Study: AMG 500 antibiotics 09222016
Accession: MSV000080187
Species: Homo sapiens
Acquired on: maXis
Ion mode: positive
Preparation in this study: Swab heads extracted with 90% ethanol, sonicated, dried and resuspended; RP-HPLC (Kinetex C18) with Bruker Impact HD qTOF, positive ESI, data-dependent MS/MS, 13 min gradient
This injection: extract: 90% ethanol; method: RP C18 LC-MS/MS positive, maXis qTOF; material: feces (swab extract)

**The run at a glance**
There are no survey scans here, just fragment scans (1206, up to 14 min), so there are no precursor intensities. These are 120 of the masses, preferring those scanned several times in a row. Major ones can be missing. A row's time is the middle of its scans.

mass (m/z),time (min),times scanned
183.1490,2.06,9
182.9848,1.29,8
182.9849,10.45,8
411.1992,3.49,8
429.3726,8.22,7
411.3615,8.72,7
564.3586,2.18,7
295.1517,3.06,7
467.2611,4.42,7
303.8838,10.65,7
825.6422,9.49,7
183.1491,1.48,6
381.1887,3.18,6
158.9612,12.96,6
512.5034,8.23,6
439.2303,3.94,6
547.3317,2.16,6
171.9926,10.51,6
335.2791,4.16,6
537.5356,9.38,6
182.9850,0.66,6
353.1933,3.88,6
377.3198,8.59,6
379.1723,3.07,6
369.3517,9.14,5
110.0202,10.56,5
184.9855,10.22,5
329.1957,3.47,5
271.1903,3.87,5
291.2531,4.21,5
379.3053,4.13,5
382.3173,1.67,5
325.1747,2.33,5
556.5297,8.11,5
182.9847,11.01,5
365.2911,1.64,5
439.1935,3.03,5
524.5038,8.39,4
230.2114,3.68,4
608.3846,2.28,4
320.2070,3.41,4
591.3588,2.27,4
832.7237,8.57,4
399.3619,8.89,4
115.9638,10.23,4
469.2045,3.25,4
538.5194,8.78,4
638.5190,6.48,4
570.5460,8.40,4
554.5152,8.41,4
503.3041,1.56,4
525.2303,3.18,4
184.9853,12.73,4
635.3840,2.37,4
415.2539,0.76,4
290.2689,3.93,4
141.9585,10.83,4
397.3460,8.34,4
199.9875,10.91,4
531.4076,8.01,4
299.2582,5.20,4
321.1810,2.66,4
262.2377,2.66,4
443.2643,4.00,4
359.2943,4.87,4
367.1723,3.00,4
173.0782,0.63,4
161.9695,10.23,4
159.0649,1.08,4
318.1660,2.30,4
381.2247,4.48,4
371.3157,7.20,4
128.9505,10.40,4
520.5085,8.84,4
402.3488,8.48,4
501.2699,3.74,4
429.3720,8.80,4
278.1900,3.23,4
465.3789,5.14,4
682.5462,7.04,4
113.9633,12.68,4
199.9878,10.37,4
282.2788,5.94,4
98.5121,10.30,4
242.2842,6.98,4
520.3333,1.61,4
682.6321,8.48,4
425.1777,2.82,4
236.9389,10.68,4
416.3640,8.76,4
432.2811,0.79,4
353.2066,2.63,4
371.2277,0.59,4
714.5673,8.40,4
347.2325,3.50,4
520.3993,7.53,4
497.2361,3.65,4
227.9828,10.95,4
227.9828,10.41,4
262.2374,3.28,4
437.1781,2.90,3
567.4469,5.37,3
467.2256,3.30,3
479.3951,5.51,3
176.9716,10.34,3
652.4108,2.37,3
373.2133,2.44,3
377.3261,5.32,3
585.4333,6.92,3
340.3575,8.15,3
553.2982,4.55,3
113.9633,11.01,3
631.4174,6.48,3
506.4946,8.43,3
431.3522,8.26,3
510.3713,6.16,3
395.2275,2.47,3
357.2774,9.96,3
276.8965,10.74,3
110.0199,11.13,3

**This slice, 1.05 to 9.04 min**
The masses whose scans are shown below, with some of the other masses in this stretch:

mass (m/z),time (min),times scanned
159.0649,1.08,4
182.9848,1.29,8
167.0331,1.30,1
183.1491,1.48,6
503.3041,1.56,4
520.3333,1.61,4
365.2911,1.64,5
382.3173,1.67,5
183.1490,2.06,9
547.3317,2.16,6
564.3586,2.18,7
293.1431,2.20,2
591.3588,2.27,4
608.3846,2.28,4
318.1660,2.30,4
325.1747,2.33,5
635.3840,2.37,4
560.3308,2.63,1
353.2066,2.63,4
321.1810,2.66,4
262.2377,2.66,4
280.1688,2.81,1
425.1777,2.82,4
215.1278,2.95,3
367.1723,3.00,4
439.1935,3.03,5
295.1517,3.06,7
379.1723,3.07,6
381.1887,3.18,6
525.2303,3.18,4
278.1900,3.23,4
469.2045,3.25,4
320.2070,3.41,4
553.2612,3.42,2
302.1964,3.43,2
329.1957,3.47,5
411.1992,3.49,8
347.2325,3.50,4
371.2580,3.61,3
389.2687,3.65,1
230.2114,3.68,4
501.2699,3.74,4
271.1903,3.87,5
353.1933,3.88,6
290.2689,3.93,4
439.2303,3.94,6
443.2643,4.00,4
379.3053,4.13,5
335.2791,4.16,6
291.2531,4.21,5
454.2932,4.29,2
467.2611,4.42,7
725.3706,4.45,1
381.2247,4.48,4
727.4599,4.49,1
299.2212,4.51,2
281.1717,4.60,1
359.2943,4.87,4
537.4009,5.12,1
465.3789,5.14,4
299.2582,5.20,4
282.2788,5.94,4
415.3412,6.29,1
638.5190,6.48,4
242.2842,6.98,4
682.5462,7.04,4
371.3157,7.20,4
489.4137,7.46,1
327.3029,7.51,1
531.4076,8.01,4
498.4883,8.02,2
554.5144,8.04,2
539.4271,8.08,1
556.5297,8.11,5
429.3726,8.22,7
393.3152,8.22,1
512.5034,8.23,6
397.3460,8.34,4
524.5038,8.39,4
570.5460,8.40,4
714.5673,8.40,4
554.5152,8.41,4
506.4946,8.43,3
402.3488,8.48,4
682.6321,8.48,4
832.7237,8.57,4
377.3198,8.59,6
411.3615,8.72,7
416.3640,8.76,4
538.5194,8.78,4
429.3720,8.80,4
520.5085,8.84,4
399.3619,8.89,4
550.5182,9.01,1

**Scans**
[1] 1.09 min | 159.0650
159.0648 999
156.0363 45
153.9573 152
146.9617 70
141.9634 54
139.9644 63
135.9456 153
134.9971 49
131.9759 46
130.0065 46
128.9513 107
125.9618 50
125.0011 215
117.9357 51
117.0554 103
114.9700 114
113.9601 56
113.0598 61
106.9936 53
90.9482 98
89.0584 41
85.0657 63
Ion formula probably C7H11O4+. This scan alone may not settle the call.

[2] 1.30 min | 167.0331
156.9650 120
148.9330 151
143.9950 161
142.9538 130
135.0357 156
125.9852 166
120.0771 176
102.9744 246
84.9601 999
Likely inorganic or metal-containing ion. (p = 0.80)

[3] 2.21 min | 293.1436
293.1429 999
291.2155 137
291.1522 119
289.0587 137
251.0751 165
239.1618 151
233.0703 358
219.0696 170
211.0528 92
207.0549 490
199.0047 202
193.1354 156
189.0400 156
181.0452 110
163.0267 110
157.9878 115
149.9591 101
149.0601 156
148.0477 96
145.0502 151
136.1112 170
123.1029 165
Small ions: 136.1112 C9H14N+.

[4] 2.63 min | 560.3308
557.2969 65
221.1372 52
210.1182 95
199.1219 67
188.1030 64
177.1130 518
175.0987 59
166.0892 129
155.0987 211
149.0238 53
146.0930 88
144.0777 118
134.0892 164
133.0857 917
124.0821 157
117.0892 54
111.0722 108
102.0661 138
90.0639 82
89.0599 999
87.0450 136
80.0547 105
Small ions: 133.0857 C6H13O3+, 89.0599 C4H9O2+. Possible markers: 133.0857 (polyethylene glycol unit), 89.0599 (polyethylene glycol unit).

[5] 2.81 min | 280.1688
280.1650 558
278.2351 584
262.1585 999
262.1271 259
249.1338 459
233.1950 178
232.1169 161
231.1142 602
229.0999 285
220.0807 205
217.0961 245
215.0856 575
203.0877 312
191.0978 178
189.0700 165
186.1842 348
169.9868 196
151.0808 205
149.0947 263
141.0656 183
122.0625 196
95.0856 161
Neutral losses: H2O to 262.1585. Small ions: 95.0856 C7H11+.

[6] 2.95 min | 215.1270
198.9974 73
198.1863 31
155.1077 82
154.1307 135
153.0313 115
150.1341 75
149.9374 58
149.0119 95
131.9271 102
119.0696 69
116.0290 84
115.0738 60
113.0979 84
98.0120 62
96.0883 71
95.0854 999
C11H19O4+; most likely C11H18O4 as [M+H]+. No structure assigned. This scan alone may not settle the call. (p = 0.91).
Peak formulas, by exact mass:
- 119.0696 C5H11O3+ loss of C6H8O
- 95.0854 C7H11+ loss of C4H8O4

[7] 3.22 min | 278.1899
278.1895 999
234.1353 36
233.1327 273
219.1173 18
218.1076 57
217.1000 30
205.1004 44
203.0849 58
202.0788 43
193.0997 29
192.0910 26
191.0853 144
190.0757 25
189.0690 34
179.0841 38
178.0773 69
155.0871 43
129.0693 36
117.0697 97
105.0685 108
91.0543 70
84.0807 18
The ion is C20H24N+. (p = 1.00). Likely class: Dibenzocycloheptenes.
Peak formulas, by exact mass:
- 278.1895 C20H24N+ (precursor)
- 233.1327 C18H17+ loss of C2H7N
- 219.1173 C17H15+ loss of C3H9N
- 218.1076 C17H14+•
- 205.1004 C16H13+ loss of C4H11N
- 193.0997 C15H13+ loss of C5H11N
- 191.0853 C15H11+ loss of C5H13N
- 179.0841 C14H11+ loss of C6H13N
- 178.0773 C14H10+•
- 129.0693 C10H9+ loss of C10H15N
- 117.0697 C9H9+ loss of C11H15N
- 91.0543 C7H7+ loss of C13H17N
- 84.0807 C5H10N+ loss of C15H14

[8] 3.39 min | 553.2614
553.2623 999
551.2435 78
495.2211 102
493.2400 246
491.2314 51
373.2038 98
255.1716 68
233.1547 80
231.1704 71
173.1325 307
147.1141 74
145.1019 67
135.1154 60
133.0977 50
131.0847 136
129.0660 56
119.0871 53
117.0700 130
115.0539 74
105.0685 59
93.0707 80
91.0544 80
The ion is C26H42NaO11+. (p = 0.96).
Peak formulas, by exact mass:
- 553.2623 C26H42NaO11+ (precursor)
- 493.2400 C24H38NaO9+ loss of C2H4O2
- 373.2038 C15H33O10+ loss of C11H9NaO
- 255.1716 C16H24NaO+
- 231.1704 C14H24NaO+
- 173.1325 C13H17+
- 131.0847 C10H11+
- 117.0700 C9H9+
- 115.0539 C9H7+
- 91.0544 C7H7+

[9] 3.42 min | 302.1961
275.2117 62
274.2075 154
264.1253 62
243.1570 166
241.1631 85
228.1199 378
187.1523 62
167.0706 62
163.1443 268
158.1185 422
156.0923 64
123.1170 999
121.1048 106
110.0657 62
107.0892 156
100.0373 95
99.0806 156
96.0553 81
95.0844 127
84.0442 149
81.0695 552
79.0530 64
The ion is C15H28NO5+. (p = 0.91).
Peak formulas, by exact mass:
- 123.1170 C9H15+ loss of C6H13NO5
- 99.0806 C6H11O+
- 95.0844 C7H11+
- 84.0442 C4H6NO+
- 81.0695 C6H9+

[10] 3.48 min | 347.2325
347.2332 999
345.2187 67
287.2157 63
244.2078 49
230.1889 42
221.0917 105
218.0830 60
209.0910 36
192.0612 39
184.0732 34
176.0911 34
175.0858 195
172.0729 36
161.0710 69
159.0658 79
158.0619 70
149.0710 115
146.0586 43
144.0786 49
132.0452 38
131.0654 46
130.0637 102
C20H31N2O3+; most likely C20H30N2O3 as [M+H]+. No structure assigned.

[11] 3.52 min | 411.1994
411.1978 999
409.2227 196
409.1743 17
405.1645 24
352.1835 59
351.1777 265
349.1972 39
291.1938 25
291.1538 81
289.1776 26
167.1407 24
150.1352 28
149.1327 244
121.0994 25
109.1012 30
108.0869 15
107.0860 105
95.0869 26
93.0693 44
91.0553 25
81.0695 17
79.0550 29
C19H32NaO8+; most likely C19H32O8 as [M+Na]+. No structure assigned. (p = 0.96). Likely class: Carboxylic acids and derivatives.
Peak formulas, by exact mass:
- 411.1978 C19H32NaO8+ (precursor)
- 351.1777 C17H28NaO6+ loss of C2H4O2
- 349.1972 C18H30NaO5+ loss of CH2O3
- 167.1407 C9H20NaO+
- 149.1327 C11H17+
- 109.1012 C8H13+
- 107.0860 C8H11+
- 93.0693 C7H9+
- 81.0695 C6H9+
- 79.0550 C6H7+

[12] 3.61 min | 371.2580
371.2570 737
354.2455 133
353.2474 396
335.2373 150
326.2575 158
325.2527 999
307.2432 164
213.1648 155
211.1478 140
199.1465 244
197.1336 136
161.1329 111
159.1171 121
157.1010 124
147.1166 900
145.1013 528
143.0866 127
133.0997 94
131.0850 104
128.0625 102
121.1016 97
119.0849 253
The ion is C24H35O3+. (p = 1.00). Likely class: Steroids and steroid derivatives.
Peak formulas, by exact mass:
- 371.2570 C24H35O3+ (precursor)
- 353.2474 C24H33O2+ loss of H2O
- 335.2373 C24H31O+ loss of 2 H2O
- 325.2527 C23H33O+ loss of CH2O2
- 211.1478 C16H19+ loss of C8H16O3
- 199.1465 C15H19+ loss of C9H16O3
- 161.1329 C12H17+
- 159.1171 C12H15+
- 157.1010 C12H13+
- 147.1166 C11H15+
- 145.1013 C11H13+
- 131.0850 C10H11+
- 128.0625 C10H8+•
- 121.1016 C9H13+
- 119.0849 C9H11+

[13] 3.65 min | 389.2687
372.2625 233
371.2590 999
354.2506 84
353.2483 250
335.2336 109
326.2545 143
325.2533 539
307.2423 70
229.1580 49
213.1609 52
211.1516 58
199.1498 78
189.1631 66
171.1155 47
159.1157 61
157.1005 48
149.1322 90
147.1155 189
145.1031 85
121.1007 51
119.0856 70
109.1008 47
[M+H]+ of C24H36O4; a weak lead is 3,12-Diketocholanic acid, CC(CCC(=O)O)C1CCC2C3CCC4CC(=O)CCC4(C)C3CC(=O)C12C or something close to it. (p = 0.51). Likely class: Steroids and steroid derivatives.
Chance of each structure for C24H36O4 [M+H]+:
- 3,12-Diketocholanic acid, CC(CCC(=O)O)C1CCC2C3CCC4CC(=O)CCC4(C)C3CC(=O)C12C: 0.32
- 7,12-Dioxo-5beta-cholan-24-oic acid, CC(CCC(=O)O)C1CCC2C3C(=O)CC4CCCCC4(C)C3CC(=O)C12C: 0.05
- none of these: 0.63
Peak formulas, by exact mass:
- 371.2590 C24H35O3+ loss of H2O
- 353.2483 C24H33O2+ loss of 2 H2O
- 325.2533 C23H33O+ loss of CH2O2 + H2O
- 307.2423 C23H31+
- 229.1580 C16H21O+ loss of C8H16O3
- 189.1631 C14H21+
- 171.1155 C13H15+
- 159.1157 C12H15+
- 157.1005 C12H13+
- 149.1322 C11H17+
- 147.1155 C11H15+
- 121.1007 C9H13+
- 119.0856 C9H11+
- 109.1008 C8H13+

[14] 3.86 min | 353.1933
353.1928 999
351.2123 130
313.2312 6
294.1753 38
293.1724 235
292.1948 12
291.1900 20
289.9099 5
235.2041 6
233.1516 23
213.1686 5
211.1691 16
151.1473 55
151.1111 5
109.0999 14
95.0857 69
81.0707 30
C17H30NaO6+; most likely C17H30O6 as [M+Na]+. No structure assigned. (p = 1.00). Likely class: Carboxylic acids and derivatives.
Chance of each structure for C17H30O6 [M+Na]+:
- (3,7-diacetyloxy-2,8-dimethylnonan-5-yl) acetate, CC(=O)OC(CC(OC(C)=O)C(C)C)CC(OC(C)=O)C(C)C: 0.11
- 2,2-bis(acetyloxymethyl)nonyl acetate, CCCCCCCC(COC(C)=O)(COC(C)=O)COC(C)=O: 0.11
- none of these: 0.78
Peak formulas, by exact mass:
- 353.1928 C17H30NaO6+ (precursor)
- 293.1724 C15H26NaO4+ loss of C2H4O2
- 233.1516 C13H22NaO2+ loss of C4H8O4
- 211.1691 C13H23O2+ loss of C4H7NaO4
- 151.1473 C11H19+
- 109.0999 C8H13+
- 95.0857 C7H11+

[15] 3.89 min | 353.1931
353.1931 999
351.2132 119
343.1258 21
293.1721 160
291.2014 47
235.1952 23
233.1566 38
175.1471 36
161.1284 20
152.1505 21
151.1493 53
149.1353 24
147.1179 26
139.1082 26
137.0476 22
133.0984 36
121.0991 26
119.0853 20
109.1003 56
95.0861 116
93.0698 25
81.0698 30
The ion is C17H30NaO6+. (p = 0.95).
Peak formulas, by exact mass:
- 353.1931 C17H30NaO6+ (precursor)
- 293.1721 C15H26NaO4+ loss of C2H4O2
- 175.1471 C13H19+
- 139.1082 C7H16NaO+
- 119.0853 C9H11+
- 109.1003 C8H13+
- 95.0861 C7H11+
- 93.0698 C7H9+
- 81.0698 C6H9+

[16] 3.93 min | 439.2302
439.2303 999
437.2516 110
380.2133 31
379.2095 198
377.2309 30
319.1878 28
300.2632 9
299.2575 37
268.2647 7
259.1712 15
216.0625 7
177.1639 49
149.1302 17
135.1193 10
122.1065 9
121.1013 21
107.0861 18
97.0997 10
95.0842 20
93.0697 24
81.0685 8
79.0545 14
C21H36NaO8+; most likely C21H36O8 as [M+Na]+. No structure assigned. (p = 0.97).
Peak formulas, by exact mass:
- 439.2303 C21H36NaO8+ (precursor)
- 377.2309 C20H34NaO5+ loss of CH2O3
- 299.2575 C18H35O3+ loss of C3HNaO5
- 177.1639 C13H21+
- 121.1013 C9H13+
- 107.0861 C8H11+
- 93.0697 C7H9+
- 79.0545 C6H7+

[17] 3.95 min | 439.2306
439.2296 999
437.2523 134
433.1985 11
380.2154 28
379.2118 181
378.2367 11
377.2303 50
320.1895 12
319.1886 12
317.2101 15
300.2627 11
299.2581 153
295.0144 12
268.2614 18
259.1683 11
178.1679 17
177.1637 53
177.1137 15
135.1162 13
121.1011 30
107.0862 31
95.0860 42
C21H36NaO8+; most likely C21H36O8 as [M+Na]+. No structure assigned. (p = 0.97).
Peak formulas, by exact mass:
- 439.2296 C21H36NaO8+ (precursor)
- 379.2118 C21H31O6+
- 377.2303 C20H34NaO5+ loss of CH2O3
- 317.2101 C20H29O3+
- 299.2581 C18H35O3+ loss of C3HNaO5
- 177.1637 C13H21+
- 135.1162 C10H15+
- 121.1011 C9H13+
- 95.0860 C7H11+

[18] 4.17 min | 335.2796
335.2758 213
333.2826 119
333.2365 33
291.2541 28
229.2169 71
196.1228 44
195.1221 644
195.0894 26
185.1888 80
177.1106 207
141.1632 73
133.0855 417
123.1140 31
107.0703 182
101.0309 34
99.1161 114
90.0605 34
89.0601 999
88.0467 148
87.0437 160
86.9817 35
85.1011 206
The ion is C18H39O5+. (p = 1.00). Likely class: Organooxygen compounds.
Peak formulas, by exact mass:
- 335.2758 C18H39O5+ (precursor)
- 195.1221 C8H19O5+ loss of C10H20
- 185.1888 C12H25O+ loss of C6H14O4
- 141.1632 C10H21+ loss of C8H18O5
- 107.0703 C4H11O3+
- 99.1161 C7H15+
- 87.0437 C4H7O2+
- 85.1011 C6H13+

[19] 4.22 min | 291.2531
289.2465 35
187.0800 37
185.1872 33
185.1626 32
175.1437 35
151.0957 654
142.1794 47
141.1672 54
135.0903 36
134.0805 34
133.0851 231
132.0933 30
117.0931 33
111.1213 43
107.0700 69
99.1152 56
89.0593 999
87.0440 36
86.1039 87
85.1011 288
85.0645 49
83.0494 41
C16H35O4+; most likely C16H34O4 as [M+H]+. No structure assigned. (p = 0.96). Likely class: Organooxygen compounds.
Peak formulas, by exact mass:
- 151.0957 C6H15O4+ loss of C10H20
- 107.0700 C4H11O3+ loss of C12H24O
- 85.1011 C6H13+
- 85.0645 C5H9O+
- 83.0494 C5H7O+

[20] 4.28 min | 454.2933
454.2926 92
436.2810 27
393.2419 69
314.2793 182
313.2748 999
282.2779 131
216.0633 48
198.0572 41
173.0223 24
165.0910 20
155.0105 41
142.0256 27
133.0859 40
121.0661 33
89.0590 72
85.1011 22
lysophosphatidylethanolamine; LPE 16:0; C21H44NO7P; [M+H]+.
Peak formulas, by exact mass:
- 454.2926 C21H45NO7P+ (precursor)
- 282.2779 C18H36NO+ loss of C3H9O6P
- 216.0633 C5H15NO6P+
- 155.0105 C3H8O5P+
- 89.0590 C4H9O2+

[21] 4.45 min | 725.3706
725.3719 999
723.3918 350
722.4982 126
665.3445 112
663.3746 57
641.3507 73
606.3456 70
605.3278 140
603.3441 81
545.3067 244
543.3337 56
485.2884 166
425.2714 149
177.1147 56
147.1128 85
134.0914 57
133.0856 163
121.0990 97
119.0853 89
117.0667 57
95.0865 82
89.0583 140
Neutral losses: C6H12O6 to 545.3067. Small ions: 133.0856 C6H13O3+, 119.0853 C9H11+. Possible markers: 133.0856 (polyethylene glycol unit).

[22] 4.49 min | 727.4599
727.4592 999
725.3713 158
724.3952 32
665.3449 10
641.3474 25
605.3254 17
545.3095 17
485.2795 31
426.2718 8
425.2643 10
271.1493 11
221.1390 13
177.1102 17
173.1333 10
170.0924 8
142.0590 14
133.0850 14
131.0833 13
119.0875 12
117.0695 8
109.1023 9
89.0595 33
Small ions: 117.0695 C9H9+, 89.0595 C4H9O2+. Possible markers: 89.0595 (polyethylene glycol unit).

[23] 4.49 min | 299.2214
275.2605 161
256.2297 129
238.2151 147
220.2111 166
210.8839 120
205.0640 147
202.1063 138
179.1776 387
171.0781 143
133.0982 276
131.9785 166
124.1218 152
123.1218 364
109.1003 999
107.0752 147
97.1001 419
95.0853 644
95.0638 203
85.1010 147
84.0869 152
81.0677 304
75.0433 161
C17H31O4+; most likely C17H30O4 as [M+H]+. No structure assigned. Much of the strong signal is not assigned to this ion.

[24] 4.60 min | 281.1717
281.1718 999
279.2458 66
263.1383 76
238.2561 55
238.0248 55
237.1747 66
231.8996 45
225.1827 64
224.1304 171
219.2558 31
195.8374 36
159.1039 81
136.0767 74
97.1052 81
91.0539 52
The ion is C14H26NaO4+. This ion alone may not settle the call.

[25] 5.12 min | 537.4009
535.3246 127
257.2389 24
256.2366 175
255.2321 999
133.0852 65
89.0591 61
[M+H]+ of C28H56O9; a weak lead is CCCCCCCCCCCCCC(=O)OCCOCCOCCOCCOCCOCCOCCO or something close to it. (p = 0.68). Likely class: Fatty Acyls.
Peak formulas, by exact mass:
- 255.2321 C16H31O2+
- 133.0852 C6H13O3+
- 89.0591 C4H9O2+

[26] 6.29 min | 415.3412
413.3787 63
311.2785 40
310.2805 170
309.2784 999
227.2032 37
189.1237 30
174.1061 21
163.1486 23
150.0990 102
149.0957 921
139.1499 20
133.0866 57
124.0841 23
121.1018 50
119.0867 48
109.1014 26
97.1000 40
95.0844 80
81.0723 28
[M+H]+ of C24H46O5; a weak lead is 2-[2-(2-hydroxyethoxy)ethoxy]ethyl (Z)-octadec-9-enoate, CCCCCCCCC=CCCCCCCCC(=O)OCCOCCOCCO or something close to it. (p = 0.51). Likely class: Fatty Acyls. This scan alone may not settle the call.
Peak formulas, by exact mass:
- 309.2784 C20H37O2+ loss of C4H10O3
- 149.0957 C10H13O+
- 121.1018 C9H13+
- 95.0844 C7H11+

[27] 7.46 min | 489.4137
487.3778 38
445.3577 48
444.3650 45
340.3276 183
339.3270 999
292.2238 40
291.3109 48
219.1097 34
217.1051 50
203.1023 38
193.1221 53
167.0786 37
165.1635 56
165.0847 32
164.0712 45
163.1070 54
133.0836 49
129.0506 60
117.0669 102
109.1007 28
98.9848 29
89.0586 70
Small ions: 165.1635 C12H21+, 163.1070 C6H15N2O3+, 89.0586 C4H9O2+.

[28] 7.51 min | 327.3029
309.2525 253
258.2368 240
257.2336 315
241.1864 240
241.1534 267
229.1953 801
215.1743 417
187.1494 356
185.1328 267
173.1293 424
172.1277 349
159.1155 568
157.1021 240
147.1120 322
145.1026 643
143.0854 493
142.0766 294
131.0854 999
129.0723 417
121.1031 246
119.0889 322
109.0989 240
Small ions: 159.1155 C12H15+, 143.0854 C11H11+, 131.0854 C10H11+.

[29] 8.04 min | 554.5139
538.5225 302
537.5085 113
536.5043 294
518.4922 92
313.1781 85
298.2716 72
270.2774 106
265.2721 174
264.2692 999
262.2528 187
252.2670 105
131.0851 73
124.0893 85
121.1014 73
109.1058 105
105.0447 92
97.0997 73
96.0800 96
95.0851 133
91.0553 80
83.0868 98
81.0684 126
Probably Cer 34:1;O3, C34H67NO4, as [M+H]+. (p = 0.75).
Peak formulas, by exact mass:
- 536.5043 C34H66NO3+ loss of H2O
- 518.4922 C34H64NO2+ loss of 2 H2O
- 298.2716 C18H36NO2+
- 270.2774 C17H36NO+
- 264.2692 C18H34N+
- 262.2528 C18H32N+
- 252.2670 C17H34N+
- 131.0851 C10H11+
- 121.1014 C9H13+
- 96.0800 C6H10N+
- 95.0851 C7H11+

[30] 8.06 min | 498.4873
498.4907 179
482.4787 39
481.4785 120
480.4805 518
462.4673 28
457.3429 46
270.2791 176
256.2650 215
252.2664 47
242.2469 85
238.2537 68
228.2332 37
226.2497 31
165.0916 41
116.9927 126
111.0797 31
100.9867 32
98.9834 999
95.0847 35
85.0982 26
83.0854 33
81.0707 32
The ion is C31H64NO3+. This scan alone may not settle the call. Much of the strong signal is not assigned to this ion.

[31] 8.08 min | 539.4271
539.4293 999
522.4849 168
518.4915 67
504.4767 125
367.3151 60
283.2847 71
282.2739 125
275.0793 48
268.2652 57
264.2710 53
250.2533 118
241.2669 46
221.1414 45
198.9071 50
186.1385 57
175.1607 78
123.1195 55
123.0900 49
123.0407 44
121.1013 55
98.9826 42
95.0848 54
Small ions: 121.1013 C9H13+, 95.0848 C7H11+.

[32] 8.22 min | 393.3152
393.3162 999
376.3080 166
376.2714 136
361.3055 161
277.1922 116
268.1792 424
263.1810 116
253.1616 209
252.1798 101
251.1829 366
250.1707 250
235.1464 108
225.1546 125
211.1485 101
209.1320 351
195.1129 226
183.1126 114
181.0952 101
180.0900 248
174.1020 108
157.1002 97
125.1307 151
Ion formula probably C28H41O+. This scan alone may not settle the call. Much of the strong signal is not assigned to this ion.

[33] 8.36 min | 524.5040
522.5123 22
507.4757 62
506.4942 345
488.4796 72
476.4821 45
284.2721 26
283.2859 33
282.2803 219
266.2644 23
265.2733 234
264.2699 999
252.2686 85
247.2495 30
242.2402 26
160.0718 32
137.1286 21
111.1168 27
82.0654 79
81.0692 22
ceramide; Cer 18:1;O2/15:0; C33H65NO3; [M+H]+.
Peak formulas, by exact mass:
- 507.4757 C33H63O3+ loss of NH3
- 506.4942 C33H64NO2+ loss of H2O
- 488.4796 C33H62NO+ loss of 2 H2O
- 476.4821 C32H62NO+ loss of CH4O2
- 252.2686 C17H34N+
- 82.0654 C5H8N+

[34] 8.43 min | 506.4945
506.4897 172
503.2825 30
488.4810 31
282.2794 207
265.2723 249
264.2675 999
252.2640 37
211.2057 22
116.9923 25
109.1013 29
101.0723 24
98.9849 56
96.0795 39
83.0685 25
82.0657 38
Appears at about the same time as scan 33, and together they fit one molecule, C33H65NO3, as [M+H]+ there and [M+H-H2O]+ here. The ion is then C33H64NO2+.
Peak formulas, by exact mass:
- 506.4897 C33H64NO2+ (precursor)
- 282.2794 C18H36NO+
- 264.2675 C18H34N+

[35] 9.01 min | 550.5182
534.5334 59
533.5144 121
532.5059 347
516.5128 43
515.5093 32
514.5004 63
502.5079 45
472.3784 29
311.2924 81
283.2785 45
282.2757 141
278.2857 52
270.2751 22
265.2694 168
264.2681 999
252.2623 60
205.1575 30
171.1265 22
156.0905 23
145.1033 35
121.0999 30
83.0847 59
C35H68NO3+; most likely C35H67NO3 as [M+H]+. No structure assigned. (p = 0.95). Likely class: Sphingolipids.
Peak formulas, by exact mass:
- 532.5059 C35H66NO2+ loss of H2O
- 311.2924 C20H39O2+
- 264.2681 C18H34N+
- 83.0847 C6H11+

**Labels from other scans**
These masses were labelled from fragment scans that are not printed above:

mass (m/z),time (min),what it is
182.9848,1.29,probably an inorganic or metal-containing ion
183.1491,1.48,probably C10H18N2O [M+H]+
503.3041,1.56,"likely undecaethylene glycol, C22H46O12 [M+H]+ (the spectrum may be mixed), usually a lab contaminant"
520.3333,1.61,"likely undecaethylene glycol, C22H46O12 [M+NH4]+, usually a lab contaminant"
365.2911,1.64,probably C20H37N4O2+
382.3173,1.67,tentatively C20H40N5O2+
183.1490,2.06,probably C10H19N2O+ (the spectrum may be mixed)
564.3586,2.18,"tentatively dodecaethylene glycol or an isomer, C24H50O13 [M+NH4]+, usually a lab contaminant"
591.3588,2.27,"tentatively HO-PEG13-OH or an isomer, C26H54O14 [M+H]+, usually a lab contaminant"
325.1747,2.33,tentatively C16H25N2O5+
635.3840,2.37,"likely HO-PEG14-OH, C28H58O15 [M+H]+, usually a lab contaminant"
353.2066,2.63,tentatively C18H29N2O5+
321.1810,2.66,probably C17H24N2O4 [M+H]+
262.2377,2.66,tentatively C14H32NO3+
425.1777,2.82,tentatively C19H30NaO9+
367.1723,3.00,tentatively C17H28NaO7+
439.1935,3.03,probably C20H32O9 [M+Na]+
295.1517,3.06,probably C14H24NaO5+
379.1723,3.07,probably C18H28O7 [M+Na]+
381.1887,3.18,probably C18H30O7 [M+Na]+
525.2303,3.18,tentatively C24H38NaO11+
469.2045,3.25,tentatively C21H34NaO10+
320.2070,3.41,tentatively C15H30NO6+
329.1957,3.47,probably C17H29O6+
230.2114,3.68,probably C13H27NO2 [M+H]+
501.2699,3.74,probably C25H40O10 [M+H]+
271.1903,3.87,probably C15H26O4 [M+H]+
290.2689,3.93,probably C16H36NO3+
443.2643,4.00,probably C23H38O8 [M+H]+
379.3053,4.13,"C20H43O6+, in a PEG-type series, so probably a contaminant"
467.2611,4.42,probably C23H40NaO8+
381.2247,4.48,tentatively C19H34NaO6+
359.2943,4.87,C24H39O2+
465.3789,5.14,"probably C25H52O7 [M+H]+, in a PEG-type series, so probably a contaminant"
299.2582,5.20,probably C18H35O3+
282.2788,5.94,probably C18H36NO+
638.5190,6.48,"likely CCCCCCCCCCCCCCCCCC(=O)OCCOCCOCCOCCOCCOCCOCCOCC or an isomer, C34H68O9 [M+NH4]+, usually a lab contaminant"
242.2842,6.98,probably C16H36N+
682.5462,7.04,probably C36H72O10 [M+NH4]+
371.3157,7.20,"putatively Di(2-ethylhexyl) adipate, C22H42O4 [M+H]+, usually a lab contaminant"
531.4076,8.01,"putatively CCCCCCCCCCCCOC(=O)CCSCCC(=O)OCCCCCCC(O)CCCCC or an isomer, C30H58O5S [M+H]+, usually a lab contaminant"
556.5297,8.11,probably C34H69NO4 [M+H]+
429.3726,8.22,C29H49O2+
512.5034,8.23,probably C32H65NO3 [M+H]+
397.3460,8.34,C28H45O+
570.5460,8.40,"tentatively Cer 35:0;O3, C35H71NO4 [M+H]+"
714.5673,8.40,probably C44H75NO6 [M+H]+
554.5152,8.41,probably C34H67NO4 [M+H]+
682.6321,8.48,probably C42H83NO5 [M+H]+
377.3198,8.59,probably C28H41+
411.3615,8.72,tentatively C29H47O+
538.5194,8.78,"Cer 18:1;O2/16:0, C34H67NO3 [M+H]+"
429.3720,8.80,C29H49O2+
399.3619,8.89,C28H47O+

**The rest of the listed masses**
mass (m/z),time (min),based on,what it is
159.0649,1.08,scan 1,tentatively C7H11O4+
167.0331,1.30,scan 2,probably an inorganic or metal-containing ion
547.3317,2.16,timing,"probably [M+H]+ of the molecule that gives 564.3586 (tentatively dodecaethylene glycol or an isomer), usually a lab contaminant"
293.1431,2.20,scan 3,unknown
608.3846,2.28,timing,"probably [M+NH4]+ of the molecule that gives 591.3588 (tentatively HO-PEG13-OH or an isomer), usually a lab contaminant"
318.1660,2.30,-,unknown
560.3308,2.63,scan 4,unknown
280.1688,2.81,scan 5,unknown
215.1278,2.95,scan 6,probably C11H18O4 [M+H]+
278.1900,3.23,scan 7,C20H24N+
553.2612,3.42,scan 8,C26H42NaO11+
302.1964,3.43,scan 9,C15H28NO5+
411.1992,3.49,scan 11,probably C19H32O8 [M+Na]+
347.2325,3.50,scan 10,probably C20H30N2O3 [M+H]+
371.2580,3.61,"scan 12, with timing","probably [M+H-H2O]+ of the molecule that gives 389.2687 (tentatively 3,12-Diketocholanic acid or an isomer)"
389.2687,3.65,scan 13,"tentatively 3,12-Diketocholanic acid or an isomer, C24H36O4 [M+H]+"
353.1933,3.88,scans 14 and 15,probably C17H30O6 [M+Na]+
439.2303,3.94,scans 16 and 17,probably C21H36O8 [M+Na]+
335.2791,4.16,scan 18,"C18H39O5+, in a PEG-type series, so probably a contaminant"
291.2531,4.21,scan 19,"probably C16H34O4 [M+H]+, in a PEG-type series, so probably a contaminant"
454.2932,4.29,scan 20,"LPE 16:0, C21H44NO7P [M+H]+"
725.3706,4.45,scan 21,unknown
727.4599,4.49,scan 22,unknown
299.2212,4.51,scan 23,probably C17H30O4 [M+H]+ (the spectrum may be mixed)
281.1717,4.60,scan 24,probably C14H26NaO4+
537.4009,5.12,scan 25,"tentatively CCCCCCCCCCCCCC(=O)OCCOCCOCCOCCOCCOCCOCCO or an isomer, C28H56O9 [M+H]+, usually a lab contaminant"
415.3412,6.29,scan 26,"tentatively 2-[2-(2-hydroxyethoxy)ethoxy]ethyl (Z)-octadec-9-enoate or an isomer, C24H46O5 [M+H]+, usually a lab contaminant"
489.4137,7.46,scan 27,unknown
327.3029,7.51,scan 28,unknown
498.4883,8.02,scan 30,probably C31H64NO3+ (the spectrum may be mixed)
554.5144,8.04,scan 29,"likely Cer 34:1;O3, C34H67NO4 [M+H]+"
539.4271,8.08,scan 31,unknown
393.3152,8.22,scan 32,tentatively C28H41O+ (the spectrum may be mixed)
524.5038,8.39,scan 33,"Cer 18:1;O2/15:0, C33H65NO3 [M+H]+"
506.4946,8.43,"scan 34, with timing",probably [M+H-H2O]+ of the molecule that gives 524.5038 (Cer 18:1;O2/15:0)
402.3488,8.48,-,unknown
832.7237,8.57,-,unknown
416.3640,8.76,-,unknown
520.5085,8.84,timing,probably [M+H-H2O]+ of the molecule that gives 538.5194 (Cer 18:1;O2/16:0)
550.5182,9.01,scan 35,probably C35H67NO3 [M+H]+

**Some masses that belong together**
- At 2.18 min, 2 masses probably come from one molecule, tentatively dodecaethylene glycol or an isomer (C24H50O13), usually a lab contaminant: 564.3586 [M+NH4]+ and 547.3317 [M+H]+.
- At 2.27 min, 2 masses probably come from one molecule, tentatively HO-PEG13-OH or an isomer (C26H54O14), usually a lab contaminant: 591.3588 [M+H]+ and 608.3846 [M+NH4]+.
- At 3.65 min, 2 masses probably come from one molecule, tentatively 3,12-Diketocholanic acid or an isomer (C24H36O4): 389.2687 [M+H]+ and 371.2580 [M+H-H2O]+.
- At 8.39 min, 2 masses probably come from one molecule, Cer 18:1;O2/15:0 (C33H65NO3): 524.5038 [M+H]+ and 506.4946 [M+H-H2O]+.
- At 8.78 min, 2 masses probably come from one molecule, Cer 18:1;O2/16:0 (C34H67NO3): 538.5194 [M+H]+ and 520.5085 [M+H-H2O]+.